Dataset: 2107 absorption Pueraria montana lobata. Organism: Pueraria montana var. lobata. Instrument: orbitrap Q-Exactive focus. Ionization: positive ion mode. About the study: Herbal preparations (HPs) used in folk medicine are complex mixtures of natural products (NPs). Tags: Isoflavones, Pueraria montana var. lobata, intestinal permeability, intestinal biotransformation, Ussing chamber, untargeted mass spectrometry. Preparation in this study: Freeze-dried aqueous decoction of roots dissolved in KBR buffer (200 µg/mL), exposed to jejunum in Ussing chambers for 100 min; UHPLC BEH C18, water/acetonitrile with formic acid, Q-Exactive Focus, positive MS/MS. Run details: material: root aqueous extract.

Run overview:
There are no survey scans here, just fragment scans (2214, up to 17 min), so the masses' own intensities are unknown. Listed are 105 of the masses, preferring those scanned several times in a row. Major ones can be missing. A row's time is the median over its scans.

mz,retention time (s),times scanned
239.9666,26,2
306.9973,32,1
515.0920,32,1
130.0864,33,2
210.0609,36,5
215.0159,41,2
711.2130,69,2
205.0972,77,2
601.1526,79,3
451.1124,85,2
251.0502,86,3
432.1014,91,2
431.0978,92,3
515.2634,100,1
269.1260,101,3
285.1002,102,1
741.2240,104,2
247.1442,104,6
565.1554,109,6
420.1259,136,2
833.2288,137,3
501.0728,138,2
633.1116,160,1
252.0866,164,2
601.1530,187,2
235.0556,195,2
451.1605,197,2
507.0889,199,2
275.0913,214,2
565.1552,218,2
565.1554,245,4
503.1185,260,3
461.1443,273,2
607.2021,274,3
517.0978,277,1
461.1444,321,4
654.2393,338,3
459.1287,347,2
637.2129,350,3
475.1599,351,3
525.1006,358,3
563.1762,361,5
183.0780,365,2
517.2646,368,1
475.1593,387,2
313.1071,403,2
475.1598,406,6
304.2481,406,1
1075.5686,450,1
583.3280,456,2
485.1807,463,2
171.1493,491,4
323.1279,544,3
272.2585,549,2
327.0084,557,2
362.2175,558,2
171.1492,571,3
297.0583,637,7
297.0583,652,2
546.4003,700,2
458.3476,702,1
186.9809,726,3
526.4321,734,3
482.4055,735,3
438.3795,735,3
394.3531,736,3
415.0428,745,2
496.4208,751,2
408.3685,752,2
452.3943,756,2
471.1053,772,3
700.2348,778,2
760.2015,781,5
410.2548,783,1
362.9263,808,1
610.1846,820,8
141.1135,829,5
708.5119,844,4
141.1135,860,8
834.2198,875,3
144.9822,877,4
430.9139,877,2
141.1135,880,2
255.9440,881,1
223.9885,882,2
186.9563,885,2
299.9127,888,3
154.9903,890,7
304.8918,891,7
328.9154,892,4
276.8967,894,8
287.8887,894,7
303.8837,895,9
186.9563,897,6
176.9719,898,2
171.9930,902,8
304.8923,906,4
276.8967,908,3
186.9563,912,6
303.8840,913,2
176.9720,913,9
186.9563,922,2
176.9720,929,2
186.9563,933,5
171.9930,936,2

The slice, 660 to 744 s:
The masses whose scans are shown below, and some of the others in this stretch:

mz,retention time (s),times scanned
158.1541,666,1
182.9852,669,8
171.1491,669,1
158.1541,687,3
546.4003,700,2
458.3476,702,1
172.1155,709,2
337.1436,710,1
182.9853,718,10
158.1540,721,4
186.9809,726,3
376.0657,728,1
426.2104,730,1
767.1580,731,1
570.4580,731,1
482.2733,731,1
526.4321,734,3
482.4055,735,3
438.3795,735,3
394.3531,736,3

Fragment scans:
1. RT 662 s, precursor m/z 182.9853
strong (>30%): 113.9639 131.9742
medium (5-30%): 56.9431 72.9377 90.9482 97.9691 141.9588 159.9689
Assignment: Likely inorganic or metal-containing ion. Estimated probability 0.80.

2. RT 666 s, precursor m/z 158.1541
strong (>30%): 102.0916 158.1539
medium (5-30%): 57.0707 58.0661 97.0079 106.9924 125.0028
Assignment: Ion C9H20NO+, likely [M+H]+ of C9H19NO; structure open.

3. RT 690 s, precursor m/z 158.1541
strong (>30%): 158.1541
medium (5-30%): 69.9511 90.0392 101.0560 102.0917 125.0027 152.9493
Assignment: Ion C9H20NO+, likely [M+H]+ of C9H19NO; structure open.

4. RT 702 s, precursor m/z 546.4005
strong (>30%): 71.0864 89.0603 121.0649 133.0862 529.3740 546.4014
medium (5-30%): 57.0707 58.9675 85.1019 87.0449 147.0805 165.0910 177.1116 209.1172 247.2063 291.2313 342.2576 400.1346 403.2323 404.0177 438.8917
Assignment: [M+NH4]+ of C29H52O8; best candidate, uncertain: CCCCCCCCCc1ccc(OCCOCCOCCOCCOCCOCCOCCO)cc1. Estimated probability 0.55.
Candidates for C29H52O8 [M+NH4]+, with the chance of each: CCCCCCCCCc1ccc(OCCOCCOCCOCCOCCOCCOCCO)cc1 0.55; CCCCCCC(C)(C)c1ccc(OCCOCCOCCOCCOCCOCCOCCO)cc1 0.09; CCC(C)CCC(CC)c1ccc(OCCOCCOCCOCCOCCOCCOCCO)cc1 0.04; none of these 0.32
Assigned peaks: 57.0707 = C4H9+; 71.0864 = C5H11+; 85.1019 = C6H13+; 87.0449 = C4H7O2+; 121.0649 = C8H9O+; 147.0805 = C10H11O+; 165.0910 = C10H13O2+; 209.1172 = C12H17O3+; 247.2063 = C17H27O+; 291.2313 = C19H31O2+; 403.2323 = C20H35O8+ loss of C9H21N; 529.3740 = C29H53O8+ loss of NH3; 546.4014 = C29H56NO8+ precursor

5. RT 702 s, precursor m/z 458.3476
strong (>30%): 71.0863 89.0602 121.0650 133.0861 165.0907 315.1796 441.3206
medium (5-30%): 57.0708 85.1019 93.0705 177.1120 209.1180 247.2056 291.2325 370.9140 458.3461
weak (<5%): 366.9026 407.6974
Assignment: [M+NH4]+ of C25H44O6; a weak lead is CCCCCCC(C)(C)c1ccc(OCCOCCOCCOCCOCCO)cc1 or something close to it. Estimated probability 0.52.
Candidates for C25H44O6 [M+NH4]+, with the chance of each: CCCCCCC(C)(C)c1ccc(OCCOCCOCCOCCOCCO)cc1 0.40; CCCCCCCCCc1ccc(OCCOCCOCCOCCOCCO)cc1 0.12; CCC(C)CCC(CC)c1ccc(OCCOCCOCCOCCOCCO)cc1 0.03; none of these 0.45
Assigned peaks: 57.0708 = C4H9+; 71.0863 = C5H11+; 85.1019 = C6H13+; 93.0705 = C7H9+; 121.0650 = C8H9O+; 165.0907 = C10H13O2+; 209.1180 = C12H17O3+; 247.2056 = C17H27O+; 315.1796 = C16H27O6+ loss of C9H21N; 441.3206 = C25H45O6+ loss of NH3; 458.3461 = C25H48NO6+ precursor

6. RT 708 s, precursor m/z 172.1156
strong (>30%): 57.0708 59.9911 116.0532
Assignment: Tentative composition C9H18NS+. This spectrum alone may not be enough to confirm it. Estimated probability 0.74.
Assigned peaks: 57.0708 = C4H9+ loss of C5H9NS; 59.9911 = CH2NS+ loss of C8H16; 116.0532 = C5H10NS+ loss of C4H8

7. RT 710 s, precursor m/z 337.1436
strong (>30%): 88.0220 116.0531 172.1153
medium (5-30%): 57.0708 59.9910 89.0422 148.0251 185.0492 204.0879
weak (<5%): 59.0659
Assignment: Tentative composition C14H29N2OS3+. Estimated probability 0.50.
Assigned peaks: 57.0708 = C4H9+; 59.9910 = CH2NS+; 88.0220 = C3H6NS+; 89.0422 = C4H9S+; 116.0531 = C5H10NS+; 148.0251 = C5H10NS2+ loss of C9H19NOS; 172.1153 = C9H18NS+ loss of C5H11NOS2; 204.0879 = C9H18NS2+ loss of C5H11NOS

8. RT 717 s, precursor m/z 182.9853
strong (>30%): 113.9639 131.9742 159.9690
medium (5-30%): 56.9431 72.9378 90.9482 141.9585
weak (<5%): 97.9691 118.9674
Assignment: Likely inorganic or metal-containing ion. Estimated probability 0.80.

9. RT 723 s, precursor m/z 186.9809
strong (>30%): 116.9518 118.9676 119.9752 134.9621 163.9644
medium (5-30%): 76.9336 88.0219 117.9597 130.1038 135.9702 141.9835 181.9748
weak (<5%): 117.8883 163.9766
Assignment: Likely inorganic or metal-containing ion. Estimated probability 0.80.

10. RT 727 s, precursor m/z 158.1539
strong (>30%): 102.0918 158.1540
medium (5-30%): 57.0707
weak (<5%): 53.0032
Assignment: Ion C9H20NO+, likely [M+H]+ of C9H19NO; structure open. Estimated probability 0.93.
Candidates for C9H19NO [M+H]+, with the chance of each: N-tert-butyl-2,2-dimethylpropanamide, CC(C)(C)NC(=O)C(C)(C)C 0.12; N,N-dibutylformamide, CCCCN(C=O)CCCC 0.06; 3-(tert-butylamino)pentan-2-one, CCC(NC(C)(C)C)C(C)=O 0.03; none of these 0.79
Assigned peaks: 57.0707 = C4H9+ loss of C5H11NO; 102.0918 = C5H12NO+ loss of C4H8; 158.1540 = C9H20NO+ precursor

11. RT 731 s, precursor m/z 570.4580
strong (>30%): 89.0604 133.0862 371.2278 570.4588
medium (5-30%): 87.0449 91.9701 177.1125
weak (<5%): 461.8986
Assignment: Ion C29H64NO9+, likely [M+NH4]+ of C29H60O9; structure open. Estimated probability 0.93. Class: Organooxygen compounds.
Candidates for C29H60O9 [M+NH4]+, with the chance of each: CCCCCCCCCCCC(C)OCCOCCOCCOCCOCCOCCOCCOCCO 0.26; CCCCCCCCCCCCCOCCOCCOCCOCCOCCOCCOCCOCCO 0.14; CCCCCCCCCCC(CC)OCCOCCOCCOCCOCCOCCOCCOCCO (in silico) 0.04; CCCCCCC(CCCCCC)OCCOCCOCCOCCOCCOCCOCCOCCO (in silico) 0.03; none of these 0.53
Assigned peaks: 87.0449 = C4H7O2+; 89.0604 = C4H9O2+; 133.0862 = C6H13O3+; 177.1125 = C8H17O4+; 371.2278 = C16H35O9+ loss of C13H29N; 570.4588 = C29H64NO9+ precursor

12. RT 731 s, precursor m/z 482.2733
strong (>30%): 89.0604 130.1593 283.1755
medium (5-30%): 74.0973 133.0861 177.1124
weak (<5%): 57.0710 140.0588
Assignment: Formula: undetermined. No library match.

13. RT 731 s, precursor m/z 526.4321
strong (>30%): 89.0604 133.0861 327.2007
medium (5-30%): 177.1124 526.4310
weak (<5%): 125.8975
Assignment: Ion C27H60NO8+, likely [M+NH4]+ of C27H56O8; structure open. Estimated probability 0.99.
Candidates for C27H56O8 [M+NH4]+, with the chance of each: CCCCCCCCCCCCCOCCOCCOCCOCCOCCOCCOCCO 0.19; CCCCCCCCCCCC(C)OCCOCCOCCOCCOCCOCCOCCO (in silico) 0.10; none of these 0.71
Assigned peaks: 327.2007 = C14H31O8+ loss of C13H29N; 526.4310 = C27H60NO8+ precursor

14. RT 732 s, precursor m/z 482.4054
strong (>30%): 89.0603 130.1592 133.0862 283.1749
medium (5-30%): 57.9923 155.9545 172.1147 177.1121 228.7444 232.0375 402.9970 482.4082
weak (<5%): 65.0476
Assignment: Ion formula C25H56NO7+; adduct and structure open. Estimated probability 0.97.
Assigned peaks: 283.1749 = C12H27O7+ loss of C13H29N; 482.4082 = C25H56NO7+ precursor

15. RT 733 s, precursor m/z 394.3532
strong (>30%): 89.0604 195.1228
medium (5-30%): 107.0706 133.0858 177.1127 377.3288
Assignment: Ion C21H48NO5+, likely [M+NH4]+ of C21H44O5; structure open. Estimated probability 0.97. Class: Organooxygen compounds.
Candidates for C21H44O5 [M+NH4]+, with the chance of each: 2-[2-[2-(2-tridecoxyethoxy)ethoxy]ethoxy]ethanol, CCCCCCCCCCCCCOCCOCCOCCOCCO 0.13; 2-[2-[2-(2-tridecan-7-yloxyethoxy)ethoxy]ethoxy]ethanol, CCCCCCC(CCCCCC)OCCOCCOCCOCCO 0.06; CCCCCCCCCCCC(C)OCCOCCOCCOCCO (in silico) 0.04; none of these 0.77
Assigned peaks: 107.0706 = C4H11O3+; 195.1228 = C8H19O5+ loss of C13H29N

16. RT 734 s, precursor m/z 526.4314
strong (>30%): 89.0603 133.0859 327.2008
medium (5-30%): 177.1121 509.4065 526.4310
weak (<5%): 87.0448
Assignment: Ion C27H60NO8+, likely [M+NH4]+ of C27H56O8; structure open. Estimated probability 0.98.
Candidates for C27H56O8 [M+NH4]+, with the chance of each: CCCCCCCCCCCCCOCCOCCOCCOCCOCCOCCOCCO 0.19; CCCCCCCCCCCC(C)OCCOCCOCCOCCOCCOCCOCCO (in silico) 0.10; none of these 0.71
Assigned peaks: 87.0448 = C4H7O2+; 327.2008 = C14H31O8+ loss of C13H29N; 526.4310 = C27H60NO8+ precursor

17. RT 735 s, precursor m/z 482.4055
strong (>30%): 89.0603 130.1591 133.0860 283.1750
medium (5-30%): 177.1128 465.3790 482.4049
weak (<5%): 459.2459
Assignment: Ion formula C25H56NO7+; adduct and structure open. Estimated probability 0.98.
Assigned peaks: 283.1750 = C12H27O7+ loss of C13H29N; 465.3790 = C25H53O7+ loss of NH3; 482.4049 = C25H56NO7+ precursor

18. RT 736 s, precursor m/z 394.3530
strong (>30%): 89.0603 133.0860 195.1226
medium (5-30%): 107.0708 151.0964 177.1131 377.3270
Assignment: Ion C21H48NO5+, likely [M+NH4]+ of C21H44O5; structure open. Estimated probability 0.98.
Candidates for C21H44O5 [M+NH4]+, with the chance of each: 2-[2-[2-(2-tridecoxyethoxy)ethoxy]ethoxy]ethanol, CCCCCCCCCCCCCOCCOCCOCCOCCO 0.13; 2-[2-[2-(2-tridecan-7-yloxyethoxy)ethoxy]ethoxy]ethanol, CCCCCCC(CCCCCC)OCCOCCOCCOCCO 0.06; CCCCCCCCCCCC(C)OCCOCCOCCOCCO (in silico) 0.04; none of these 0.77
Assigned peaks: 107.0708 = C4H11O3+; 151.0964 = C6H15O4+; 195.1226 = C8H19O5+ loss of C13H29N; 377.3270 = C21H45O5+ loss of NH3

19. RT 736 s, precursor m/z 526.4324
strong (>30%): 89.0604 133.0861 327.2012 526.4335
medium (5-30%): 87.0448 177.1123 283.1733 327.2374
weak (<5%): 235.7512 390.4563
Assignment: Ion C27H60NO8+, likely [M+NH4]+ of C27H56O8; structure open. Estimated probability 0.98.
Candidates for C27H56O8 [M+NH4]+, with the chance of each: CCCCCCCCCCCCCOCCOCCOCCOCCOCCOCCOCCO 0.19; CCCCCCCCCCCC(C)OCCOCCOCCOCCOCCOCCOCCO (in silico) 0.10; none of these 0.71
Assigned peaks: 87.0448 = C4H7O2+; 327.2012 = C14H31O8+ loss of C13H29N; 526.4335 = C27H60NO8+ precursor

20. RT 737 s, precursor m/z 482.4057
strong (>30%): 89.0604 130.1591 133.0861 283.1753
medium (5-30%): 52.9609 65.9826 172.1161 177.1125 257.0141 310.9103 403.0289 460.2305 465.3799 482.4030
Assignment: Ion formula C25H56NO7+; adduct and structure open. Estimated probability 0.97.
Assigned peaks: 283.1753 = C12H27O7+ loss of C13H29N; 465.3799 = C25H53O7+ loss of NH3; 482.4030 = C25H56NO7+ precursor

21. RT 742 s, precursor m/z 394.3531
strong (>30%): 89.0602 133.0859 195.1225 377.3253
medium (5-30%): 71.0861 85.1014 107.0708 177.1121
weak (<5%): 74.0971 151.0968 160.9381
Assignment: Ion C21H48NO5+, likely [M+NH4]+ of C21H44O5; structure open. Estimated probability 0.96.
Assigned peaks: 71.0861 = C5H11+; 85.1014 = C6H13+; 107.0708 = C4H11O3+; 151.0968 = C6H15O4+; 195.1225 = C8H19O5+ loss of C13H29N; 377.3253 = C21H45O5+ loss of NH3

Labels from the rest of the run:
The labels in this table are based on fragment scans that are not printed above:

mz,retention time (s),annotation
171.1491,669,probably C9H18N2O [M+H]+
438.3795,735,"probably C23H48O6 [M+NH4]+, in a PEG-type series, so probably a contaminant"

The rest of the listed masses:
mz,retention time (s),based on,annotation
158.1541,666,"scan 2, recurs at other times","probably C9H19NO [M+H]+ (perhaps background, or a peak's tail)"
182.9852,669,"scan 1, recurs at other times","probably an inorganic or metal-containing ion (perhaps background, or a peak's tail)"
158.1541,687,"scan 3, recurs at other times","probably C9H19NO [M+H]+ (perhaps background, or a peak's tail)"
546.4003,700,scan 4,"tentatively CCCCCCCCCc1ccc(OCCOCCOCCOCCOCCOCCOCCO)cc1, C29H52O8 [M+NH4]+, usually a lab contaminant"
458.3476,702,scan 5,"tentatively CCCCCCC(C)(C)c1ccc(OCCOCCOCCOCCOCCO)cc1 or an isomer, C25H44O6 [M+NH4]+, usually a lab contaminant"
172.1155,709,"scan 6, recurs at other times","tentatively C9H18NS+ (perhaps background, or a peak's tail)"
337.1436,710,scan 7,tentatively C14H29N2OS3+
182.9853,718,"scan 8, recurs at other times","probably an inorganic or metal-containing ion (perhaps background, or a peak's tail)"
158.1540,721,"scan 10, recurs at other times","probably C9H19NO [M+H]+ (perhaps background, or a peak's tail)"
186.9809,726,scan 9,probably an inorganic or metal-containing ion
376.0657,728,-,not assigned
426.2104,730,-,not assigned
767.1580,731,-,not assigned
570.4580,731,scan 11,"probably C29H60O9 [M+NH4]+, in a PEG-type series, so probably a contaminant"
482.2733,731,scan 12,not assigned
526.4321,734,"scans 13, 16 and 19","probably C27H56O8 [M+NH4]+, in a PEG-type series, so probably a contaminant"
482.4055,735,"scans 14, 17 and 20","C25H56NO7+, in a PEG-type series, so probably a contaminant"
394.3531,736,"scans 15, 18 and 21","probably C21H44O5 [M+NH4]+, in a PEG-type series, so probably a contaminant"